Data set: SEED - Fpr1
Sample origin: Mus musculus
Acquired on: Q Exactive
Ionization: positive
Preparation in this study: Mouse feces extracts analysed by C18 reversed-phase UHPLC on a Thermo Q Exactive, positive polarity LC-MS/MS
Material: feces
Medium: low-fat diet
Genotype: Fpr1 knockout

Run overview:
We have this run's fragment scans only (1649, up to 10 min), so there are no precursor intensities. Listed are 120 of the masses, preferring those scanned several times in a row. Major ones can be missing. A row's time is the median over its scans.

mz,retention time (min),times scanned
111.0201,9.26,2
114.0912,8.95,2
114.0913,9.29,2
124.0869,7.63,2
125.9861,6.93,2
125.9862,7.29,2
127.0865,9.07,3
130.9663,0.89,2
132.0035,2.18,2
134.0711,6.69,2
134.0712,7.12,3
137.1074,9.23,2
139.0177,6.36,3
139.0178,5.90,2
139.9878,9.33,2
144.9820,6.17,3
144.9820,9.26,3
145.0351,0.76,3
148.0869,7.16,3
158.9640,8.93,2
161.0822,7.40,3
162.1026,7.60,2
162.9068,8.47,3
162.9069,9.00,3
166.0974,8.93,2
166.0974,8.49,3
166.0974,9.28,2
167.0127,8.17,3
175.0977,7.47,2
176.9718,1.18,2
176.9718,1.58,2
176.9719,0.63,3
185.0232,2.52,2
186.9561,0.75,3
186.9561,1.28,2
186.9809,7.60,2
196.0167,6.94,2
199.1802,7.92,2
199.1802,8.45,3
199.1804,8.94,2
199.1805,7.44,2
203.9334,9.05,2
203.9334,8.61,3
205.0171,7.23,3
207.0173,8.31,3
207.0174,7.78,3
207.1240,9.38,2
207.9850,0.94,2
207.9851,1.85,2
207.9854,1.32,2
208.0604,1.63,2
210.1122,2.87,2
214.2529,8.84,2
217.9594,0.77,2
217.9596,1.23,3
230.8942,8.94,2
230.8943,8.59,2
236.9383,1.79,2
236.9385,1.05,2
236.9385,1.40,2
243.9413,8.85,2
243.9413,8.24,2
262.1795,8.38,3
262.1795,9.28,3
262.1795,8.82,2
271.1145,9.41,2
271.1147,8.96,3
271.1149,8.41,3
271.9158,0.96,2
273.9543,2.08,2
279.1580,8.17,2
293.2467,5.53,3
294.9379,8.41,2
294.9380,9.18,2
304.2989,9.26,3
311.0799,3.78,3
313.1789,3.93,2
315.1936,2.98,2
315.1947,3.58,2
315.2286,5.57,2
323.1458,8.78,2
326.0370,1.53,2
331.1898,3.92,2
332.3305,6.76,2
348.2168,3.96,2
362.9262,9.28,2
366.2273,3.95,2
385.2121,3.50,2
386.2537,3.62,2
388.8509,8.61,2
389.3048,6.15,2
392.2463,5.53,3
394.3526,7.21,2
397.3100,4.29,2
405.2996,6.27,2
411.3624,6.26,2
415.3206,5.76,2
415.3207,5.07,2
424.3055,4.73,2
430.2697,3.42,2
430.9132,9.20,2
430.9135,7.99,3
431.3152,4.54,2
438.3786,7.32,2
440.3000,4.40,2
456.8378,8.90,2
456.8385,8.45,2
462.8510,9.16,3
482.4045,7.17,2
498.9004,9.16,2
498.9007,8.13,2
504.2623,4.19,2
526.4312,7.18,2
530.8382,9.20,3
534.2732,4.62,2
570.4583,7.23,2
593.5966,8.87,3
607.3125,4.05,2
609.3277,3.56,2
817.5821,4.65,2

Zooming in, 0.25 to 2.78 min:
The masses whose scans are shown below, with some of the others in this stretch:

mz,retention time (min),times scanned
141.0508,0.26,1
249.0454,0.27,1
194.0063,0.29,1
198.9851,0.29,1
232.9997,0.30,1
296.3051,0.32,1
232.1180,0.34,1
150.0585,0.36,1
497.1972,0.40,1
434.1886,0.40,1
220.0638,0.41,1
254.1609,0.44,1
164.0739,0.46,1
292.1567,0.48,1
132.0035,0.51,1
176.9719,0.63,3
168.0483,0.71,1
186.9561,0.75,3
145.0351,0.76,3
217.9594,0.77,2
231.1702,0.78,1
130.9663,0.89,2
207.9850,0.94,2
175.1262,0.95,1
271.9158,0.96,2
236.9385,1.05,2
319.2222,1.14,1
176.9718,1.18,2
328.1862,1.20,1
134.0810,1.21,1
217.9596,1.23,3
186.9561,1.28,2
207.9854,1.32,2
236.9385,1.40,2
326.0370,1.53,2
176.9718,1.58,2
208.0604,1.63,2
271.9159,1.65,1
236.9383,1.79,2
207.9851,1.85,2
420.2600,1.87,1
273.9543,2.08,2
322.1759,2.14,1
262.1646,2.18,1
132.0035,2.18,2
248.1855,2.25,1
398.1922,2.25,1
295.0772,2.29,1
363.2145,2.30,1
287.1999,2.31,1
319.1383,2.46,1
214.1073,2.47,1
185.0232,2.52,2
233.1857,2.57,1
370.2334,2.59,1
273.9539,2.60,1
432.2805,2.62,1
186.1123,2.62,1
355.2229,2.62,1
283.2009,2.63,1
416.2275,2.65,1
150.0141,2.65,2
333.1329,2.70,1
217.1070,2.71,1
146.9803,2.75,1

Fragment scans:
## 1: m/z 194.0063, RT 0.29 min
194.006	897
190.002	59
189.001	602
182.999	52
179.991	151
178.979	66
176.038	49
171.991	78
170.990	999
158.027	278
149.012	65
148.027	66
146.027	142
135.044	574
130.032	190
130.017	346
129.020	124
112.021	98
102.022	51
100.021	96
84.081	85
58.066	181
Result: Unassigned.

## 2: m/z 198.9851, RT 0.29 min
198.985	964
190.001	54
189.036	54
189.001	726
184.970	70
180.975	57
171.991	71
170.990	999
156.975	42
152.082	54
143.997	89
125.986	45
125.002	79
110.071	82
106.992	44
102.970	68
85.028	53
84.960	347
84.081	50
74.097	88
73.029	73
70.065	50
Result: Reads as calcium adduct ion (CaC5H7N2O2S+). Estimated probability 0.53.

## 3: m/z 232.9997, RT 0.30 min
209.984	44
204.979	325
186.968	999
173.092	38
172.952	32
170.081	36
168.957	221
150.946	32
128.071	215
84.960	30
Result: Likely inorganic or metal-containing ion. Estimated probability 0.65.

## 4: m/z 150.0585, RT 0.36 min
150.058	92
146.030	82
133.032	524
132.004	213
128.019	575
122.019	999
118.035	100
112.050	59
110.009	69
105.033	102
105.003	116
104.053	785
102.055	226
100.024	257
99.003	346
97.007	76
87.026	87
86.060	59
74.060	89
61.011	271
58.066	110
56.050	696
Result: Methionine, CSCCC(N)C(=O)O; C5H11NO2S, [M+H]+. No standard was run. Estimated probability 0.91.
Fragment ions: 56.050: C3H6N+ (C2H6O2S lost); 58.066: C3H8N+ (C2H4O2S lost); 61.011: C2H5S+ (C3H7NO2 lost); 74.060: C3H8NO+ (C2H4OS lost); 86.060: C4H8NO+ (CH4OS lost); 87.026: C4H7S+ (CH5NO2 lost); 102.055: C4H8NO2+ (CH4S lost); 104.053: C4H10NS+ (CH2O2 lost); 133.032: C5H9O2S+ (NH3 lost); 150.058: C5H12NO2S+ precursor
Possible structures for C5H11NO2S [M+H]+ (probability): Methionine, CSCCC(N)C(=O)O, p=0.91; something else, p=0.09

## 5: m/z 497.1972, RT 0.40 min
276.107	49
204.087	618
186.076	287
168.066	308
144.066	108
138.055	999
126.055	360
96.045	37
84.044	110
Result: Putatively (NAG)(NAM)-None (C19H32N2O13, [M+H]+): CC(=O)NC1C(OC2C(CO)OC(O)C(NC(C)=O)C2OC(C)C(=O)O)OC(CO)C(O)C1O.
Fragment ions: 84.044: C4H6NO+; 126.055: C6H8NO2+; 138.055: C7H8NO2+; 144.066: C6H10NO3+; 168.066: C8H10NO3+; 186.076: C8H12NO4+; 204.087: C8H14NO5+ HexNAc oxonium; 276.107: C11H18NO7+ (*C1C(CO)OC(O)C(NC(C)=O)C1OC(C)C(=O)O)

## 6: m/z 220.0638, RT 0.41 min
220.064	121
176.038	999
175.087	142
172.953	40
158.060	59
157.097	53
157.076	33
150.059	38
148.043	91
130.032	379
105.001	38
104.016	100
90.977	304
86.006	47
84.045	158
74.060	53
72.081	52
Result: Tentative composition C8H14NO4S+. Estimated probability 0.56.
Fragment ions: 72.081: C4H10N+ (C4H4O4S lost); 74.060: C3H8NO+ (C5H6O3S lost); 84.045: C4H6NO+ (C4H8O3S lost); 86.006: C3H4NS+ (C5H10O4 lost); 104.016: C3H6NOS+ (C5H8O3 lost); 130.032: C5H8NOS+ (C3H6O3 lost); 148.043: C5H10NO2S+ (C3H4O2 lost); 176.038: C6H10NO3S+ (C2H4O lost); 220.064: C8H14NO4S+ precursor

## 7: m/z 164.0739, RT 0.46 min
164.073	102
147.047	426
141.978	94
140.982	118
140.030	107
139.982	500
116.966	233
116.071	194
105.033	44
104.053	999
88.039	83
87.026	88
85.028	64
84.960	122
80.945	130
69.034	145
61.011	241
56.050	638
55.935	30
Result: Ion formula C6H14NO2S+; adduct and structure open. Estimated probability 1.00.
Fragment ions: 56.050: C3H6N+ (C3H8O2S lost); 61.011: C2H5S+ (C4H9NO2 lost); 69.034: C4H5O+; 85.028: C4H5O2+; 87.026: C4H7S+ (C2H7NO2 lost); 88.039: C3H6NO2+ (C3H8S lost); 104.053: C4H10NS+ (C2H4O2 lost); 116.071: C5H10NO2+ (CH4S lost); 147.047: C6H11O2S+ (NH3 lost); 164.073: C6H14NO2S+ precursor

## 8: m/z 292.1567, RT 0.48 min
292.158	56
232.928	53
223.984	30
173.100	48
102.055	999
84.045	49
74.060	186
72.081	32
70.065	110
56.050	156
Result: Tentative formulas, best first: C13H26NO4S+ 0.44. By mass alone: 102.055 C4H8NO2+, 74.060 C3H8NO+, 70.065 C4H8N+, 56.050 C3H6N+.

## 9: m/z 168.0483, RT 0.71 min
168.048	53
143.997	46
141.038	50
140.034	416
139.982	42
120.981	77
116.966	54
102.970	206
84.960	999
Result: Ion formula C7H7N2O3+; adduct and structure open. The selected precursor is its M+1 isotope peak.

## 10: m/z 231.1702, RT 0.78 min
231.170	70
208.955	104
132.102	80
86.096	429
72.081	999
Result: [M+H]+ of ValylIsoleucine (C11H22N2O3); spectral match. C(=O)(O)C(NC(=O)C(N)C(C)C)C(C)CC Isomers are not excluded.
Fragment ions: 72.081: C4H10N+ (C7H13NO3 lost); 86.096: C5H12N+ (C6H11NO3 lost); 132.102: C6H14NO2+ (C5H9NO lost); 231.170: C11H23N2O3+ precursor

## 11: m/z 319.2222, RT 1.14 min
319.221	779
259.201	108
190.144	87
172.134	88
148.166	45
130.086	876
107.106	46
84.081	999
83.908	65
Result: C15H31N2O5+; most likely C15H30N2O5 as [M+H]+. No structure assigned. Estimated probability 0.90. Likely class: Carboxylic acids and derivatives.
Fragment ions: 84.081: C5H10N+; 130.086: C6H12NO2+ (C9H19NO3 lost); 190.144: C9H20NO3+ (C6H11NO2 lost); 259.201: C13H27N2O3+ (C2H4O2 lost); 319.221: C15H31N2O5+ precursor
Possible structures for C15H30N2O5 [M+H]+ (probability): Pegvaliase, COCCOCCCCCC(=O)NCCCCC(N)C(=O)O, p=0.35; something else, p=0.65

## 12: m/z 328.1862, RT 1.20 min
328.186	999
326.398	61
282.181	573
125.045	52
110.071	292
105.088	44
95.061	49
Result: Tentative composition C15H26N3O5+. Estimated probability 0.51.
Fragment ions: 95.061: C5H7N2+; 110.071: C5H8N3+; 125.045: C3H9O5+; 282.181: C14H24N3O3+ (CH2O2 lost); 328.186: C15H26N3O5+ precursor

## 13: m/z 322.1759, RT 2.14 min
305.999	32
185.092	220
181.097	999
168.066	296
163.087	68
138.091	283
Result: Ion C16H24N3O4+; neutral C16H23N3O4, RDBE 7; structure open.
Fragment ions: 138.091: C8H12NO+ (C8H12N2O3 lost); 163.087: C9H11N2O+ (C7H13NO3 lost); 168.066: C8H10NO3+ (C8H14N2O lost); 181.097: C9H13N2O2+ (C7H11NO2 lost); 185.092: C8H13N2O3+ (C8H11NO lost)

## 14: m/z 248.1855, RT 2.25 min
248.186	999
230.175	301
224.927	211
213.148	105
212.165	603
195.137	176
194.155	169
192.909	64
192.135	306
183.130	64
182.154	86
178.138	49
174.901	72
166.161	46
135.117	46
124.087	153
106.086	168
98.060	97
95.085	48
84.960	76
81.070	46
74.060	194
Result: C12H26NO4+; most likely C12H25NO4 as [M+H]+. No structure assigned. Estimated probability 0.77.
Fragment ions: 74.060: C3H8NO+ (C9H18O3 lost); 81.070: C6H9+; 95.085: C7H11+; 98.060: C5H8NO+; 106.086: C4H12NO2+ (C8H14O2 lost); 135.117: C10H15+; 182.154: C11H20NO+; 194.155: C12H20NO+ (3 H2O lost); 195.137: C12H19O2+ (2 H2O + NH3 lost); 212.165: C12H22NO2+ (2 H2O lost); 213.148: C12H21O3+ (H2O + NH3 lost); 230.175: C12H24NO3+ (H2O lost); 248.186: C12H26NO4+ precursor
Possible structures for C12H25NO4 [M+H]+ (probability): CCCCCCC(O)C1NC(CO)C(O)C1O, p=0.08; 2-hexyl-6-(hydroxymethyl)piperidine-3,4,5-triol, CCCCCCC1NC(CO)C(O)C(O)C1O, p=0.05; something else, p=0.87

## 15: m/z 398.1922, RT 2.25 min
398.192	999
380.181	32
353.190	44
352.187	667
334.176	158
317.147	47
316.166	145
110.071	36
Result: Tentative composition C18H28N3O7+. Estimated probability 0.64.
Fragment ions: 110.071: C5H8N3+; 316.166: C17H22N3O3+; 334.176: C17H24N3O4+ (CH2O2 + H2O lost); 352.187: C17H26N3O5+ (CH2O2 lost); 380.181: C18H26N3O6+ (H2O lost); 398.192: C18H28N3O7+ precursor

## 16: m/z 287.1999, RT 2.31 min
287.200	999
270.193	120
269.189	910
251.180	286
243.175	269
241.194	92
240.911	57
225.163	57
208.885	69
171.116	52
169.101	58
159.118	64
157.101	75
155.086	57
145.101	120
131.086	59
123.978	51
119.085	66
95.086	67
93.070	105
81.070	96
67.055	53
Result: Ion formula C19H27O2+; adduct and structure open. Estimated probability 0.99.
Fragment ions: 67.055: C5H7+; 81.070: C6H9+; 93.070: C7H9+ (C12H18O2 lost); 95.086: C7H11+ (C12H16O2 lost); 119.085: C9H11+ (C10H16O2 lost); 131.086: C10H11+ (C9H16O2 lost); 145.101: C11H13+ (C8H14O2 lost); 155.086: C12H11+ (C7H16O2 lost); 157.101: C12H13+ (C7H14O2 lost); 159.118: C12H15+ (C7H12O2 lost); 169.101: C13H13+ (C6H14O2 lost); 171.116: C13H15+ (C6H12O2 lost); 225.163: C17H21+ (C2H6O2 lost); 243.175: C17H23O+ (C2H4O lost); 251.180: C19H23+ (2 H2O lost); 269.189: C19H25O+ (H2O lost); 287.200: C19H27O2+ precursor
Possible structures (probability): CC12CCC3C(=CC=C4CC(O)CC(O)C43C)C1CCC2O as [M+H-H2O]+, p=0.09; CC12CCC3C(CC=C4CC(O)CCC43C)C1=CCC2=O as [M+H]+, p=0.03; something else, p=0.88

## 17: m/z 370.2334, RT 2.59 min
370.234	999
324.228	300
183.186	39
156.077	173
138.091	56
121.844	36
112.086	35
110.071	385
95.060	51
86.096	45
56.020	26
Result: Tentative composition C18H32N3O5+. Estimated probability 0.84. Likely class: Carboxylic acids and derivatives.
Fragment ions: 86.096: C5H12N+; 95.060: C5H7N2+; 110.071: C5H8N3+; 112.086: C5H10N3+; 138.091: C8H12NO+; 156.077: C6H10N3O2+; 183.186: C11H23N2+ (C7H9NO5 lost); 324.228: C17H30N3O3+ (CH2O2 lost); 370.234: C18H32N3O5+ precursor

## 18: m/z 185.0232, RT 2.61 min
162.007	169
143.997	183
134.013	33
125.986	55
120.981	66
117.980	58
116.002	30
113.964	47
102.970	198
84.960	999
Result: Reads as calcium adduct ion (CaC5H9N2O3+). Estimated probability 0.93.

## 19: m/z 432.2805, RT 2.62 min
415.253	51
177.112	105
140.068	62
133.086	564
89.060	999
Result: Likely Nonaethylene glycol, OCCOCCOCCOCCOCCOCCOCCOCCOCCO (C18H38O10, [M+NH4]+). Estimated probability 0.87.
Fragment ions: 89.060: C4H9O2+ (*CCOCCO); 133.086: C6H13O3+ (*CCOCCOCCO); 177.112: C8H17O4+ (*CCOCCOCCOCCO); 415.253: C18H39O10+ (NH3 lost)
Possible structures for C18H38O10 [M+NH4]+ (probability): Nonaethylene glycol, OCCOCCOCCOCCOCCOCCOCCOCCOCCO, p=0.87; something else, p=0.13

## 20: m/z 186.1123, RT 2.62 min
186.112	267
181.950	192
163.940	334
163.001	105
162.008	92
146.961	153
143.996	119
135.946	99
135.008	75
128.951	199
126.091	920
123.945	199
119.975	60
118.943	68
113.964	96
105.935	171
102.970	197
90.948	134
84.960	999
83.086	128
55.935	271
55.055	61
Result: C9H16NO3+; most likely C9H15NO3 as [M+H]+. No structure assigned. Much of the strong signal is not assigned to this ion.

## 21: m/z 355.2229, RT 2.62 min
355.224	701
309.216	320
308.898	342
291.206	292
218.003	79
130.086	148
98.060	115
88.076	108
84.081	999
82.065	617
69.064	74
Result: By mass alone: 130.086 C6H12NO2+, 98.060 C5H8NO+, 88.076 C4H10NO+, 84.081 C5H10N+, 82.065 C5H8N+.

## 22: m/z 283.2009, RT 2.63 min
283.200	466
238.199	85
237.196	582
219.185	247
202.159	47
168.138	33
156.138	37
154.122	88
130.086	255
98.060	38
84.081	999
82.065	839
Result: Ion formula C15H27N2O3+; adduct and structure open. Estimated probability 0.96.
Fragment ions: 82.065: C5H8N+; 84.081: C5H10N+ (C10H17NO3 lost); 130.086: C6H12NO2+ (C9H15NO lost); 154.122: C9H16NO+ (C6H11NO2 lost); 202.159: C14H20N+; 219.185: C14H23N2+ (CH2O2 + H2O lost); 237.196: C14H25N2O+ (CH2O2 lost); 283.200: C15H27N2O3+ precursor

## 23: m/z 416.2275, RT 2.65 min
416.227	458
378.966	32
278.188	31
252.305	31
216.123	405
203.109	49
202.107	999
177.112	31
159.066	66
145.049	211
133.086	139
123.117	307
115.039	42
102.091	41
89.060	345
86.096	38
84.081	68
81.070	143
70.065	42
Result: C20H34NO8+; most likely C20H33NO8 as [M+H]+. No structure assigned. Estimated probability 0.93.
Fragment ions: 70.065: C4H8N+; 81.070: C6H9+; 84.081: C5H10N+; 89.060: C4H9O2+; 102.091: C5H12NO+; 115.039: C5H7O3+; 123.117: C9H15+; 133.086: C6H13O3+; 145.049: C6H9O4+; 159.066: C7H11O4+; 202.107: C9H16NO4+; 216.123: C10H18NO4+; 416.227: C20H34NO8+ precursor

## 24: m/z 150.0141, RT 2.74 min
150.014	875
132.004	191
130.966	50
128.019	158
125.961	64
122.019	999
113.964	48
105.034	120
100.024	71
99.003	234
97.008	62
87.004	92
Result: Mass differences fit H2O to 132.004, CO to 122.019.

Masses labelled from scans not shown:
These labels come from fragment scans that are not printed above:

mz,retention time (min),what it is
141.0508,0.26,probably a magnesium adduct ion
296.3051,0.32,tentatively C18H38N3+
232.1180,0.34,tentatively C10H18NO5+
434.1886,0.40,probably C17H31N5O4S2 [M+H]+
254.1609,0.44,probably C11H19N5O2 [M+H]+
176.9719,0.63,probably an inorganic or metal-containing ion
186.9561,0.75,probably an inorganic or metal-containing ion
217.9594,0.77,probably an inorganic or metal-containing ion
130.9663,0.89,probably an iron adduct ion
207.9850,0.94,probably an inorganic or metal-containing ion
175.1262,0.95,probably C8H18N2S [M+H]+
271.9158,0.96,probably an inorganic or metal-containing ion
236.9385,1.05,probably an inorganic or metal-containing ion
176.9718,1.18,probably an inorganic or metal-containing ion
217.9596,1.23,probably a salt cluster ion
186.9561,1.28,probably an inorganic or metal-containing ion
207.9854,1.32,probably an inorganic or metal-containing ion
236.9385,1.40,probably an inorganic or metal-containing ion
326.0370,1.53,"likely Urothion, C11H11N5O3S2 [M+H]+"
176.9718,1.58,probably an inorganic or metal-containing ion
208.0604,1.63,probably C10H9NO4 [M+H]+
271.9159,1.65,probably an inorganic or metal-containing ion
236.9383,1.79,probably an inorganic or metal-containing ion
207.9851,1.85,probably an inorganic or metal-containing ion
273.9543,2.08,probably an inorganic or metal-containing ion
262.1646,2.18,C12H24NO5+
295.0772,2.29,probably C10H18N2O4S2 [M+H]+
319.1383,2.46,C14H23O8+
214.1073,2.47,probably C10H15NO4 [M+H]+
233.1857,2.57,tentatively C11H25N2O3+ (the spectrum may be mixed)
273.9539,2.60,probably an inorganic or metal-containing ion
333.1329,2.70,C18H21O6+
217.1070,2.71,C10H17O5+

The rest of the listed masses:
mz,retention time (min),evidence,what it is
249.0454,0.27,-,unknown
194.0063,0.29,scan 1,unknown
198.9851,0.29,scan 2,probably a calcium adduct ion
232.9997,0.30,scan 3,probably an inorganic or metal-containing ion
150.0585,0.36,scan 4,"Methionine, C5H11NO2S [M+H]+"
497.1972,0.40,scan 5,"putatively (NAG)(NAM)-None, C19H32N2O13 [M+H]+"
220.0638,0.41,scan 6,tentatively C8H14NO4S+
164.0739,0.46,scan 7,C6H14NO2S+
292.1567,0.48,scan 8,unknown
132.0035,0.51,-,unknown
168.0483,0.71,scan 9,perhaps an isotope peak of C7H7N2O3+
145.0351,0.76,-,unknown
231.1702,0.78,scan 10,"putatively ValylIsoleucine or an isomer, C11H22N2O3 [M+H]+"
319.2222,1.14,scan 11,probably C15H30N2O5 [M+H]+
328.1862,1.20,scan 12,tentatively C15H26N3O5+
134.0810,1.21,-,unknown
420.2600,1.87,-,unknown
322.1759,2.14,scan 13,C16H24N3O4+
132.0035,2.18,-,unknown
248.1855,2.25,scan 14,probably C12H25NO4 [M+H]+
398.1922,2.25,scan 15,tentatively C18H28N3O7+
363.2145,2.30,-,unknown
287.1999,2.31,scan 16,C19H27O2+
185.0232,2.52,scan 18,probably a calcium adduct ion
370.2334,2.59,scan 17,tentatively C18H32N3O5+
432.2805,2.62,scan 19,"likely Nonaethylene glycol, C18H38O10 [M+NH4]+, usually a lab contaminant"
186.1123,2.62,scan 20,probably C9H15NO3 [M+H]+ (the spectrum may be mixed)
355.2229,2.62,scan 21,unknown
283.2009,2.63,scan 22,C15H27N2O3+
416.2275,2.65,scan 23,probably C20H33NO8 [M+H]+
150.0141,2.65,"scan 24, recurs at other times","unknown (perhaps background, or a peak's tail)"
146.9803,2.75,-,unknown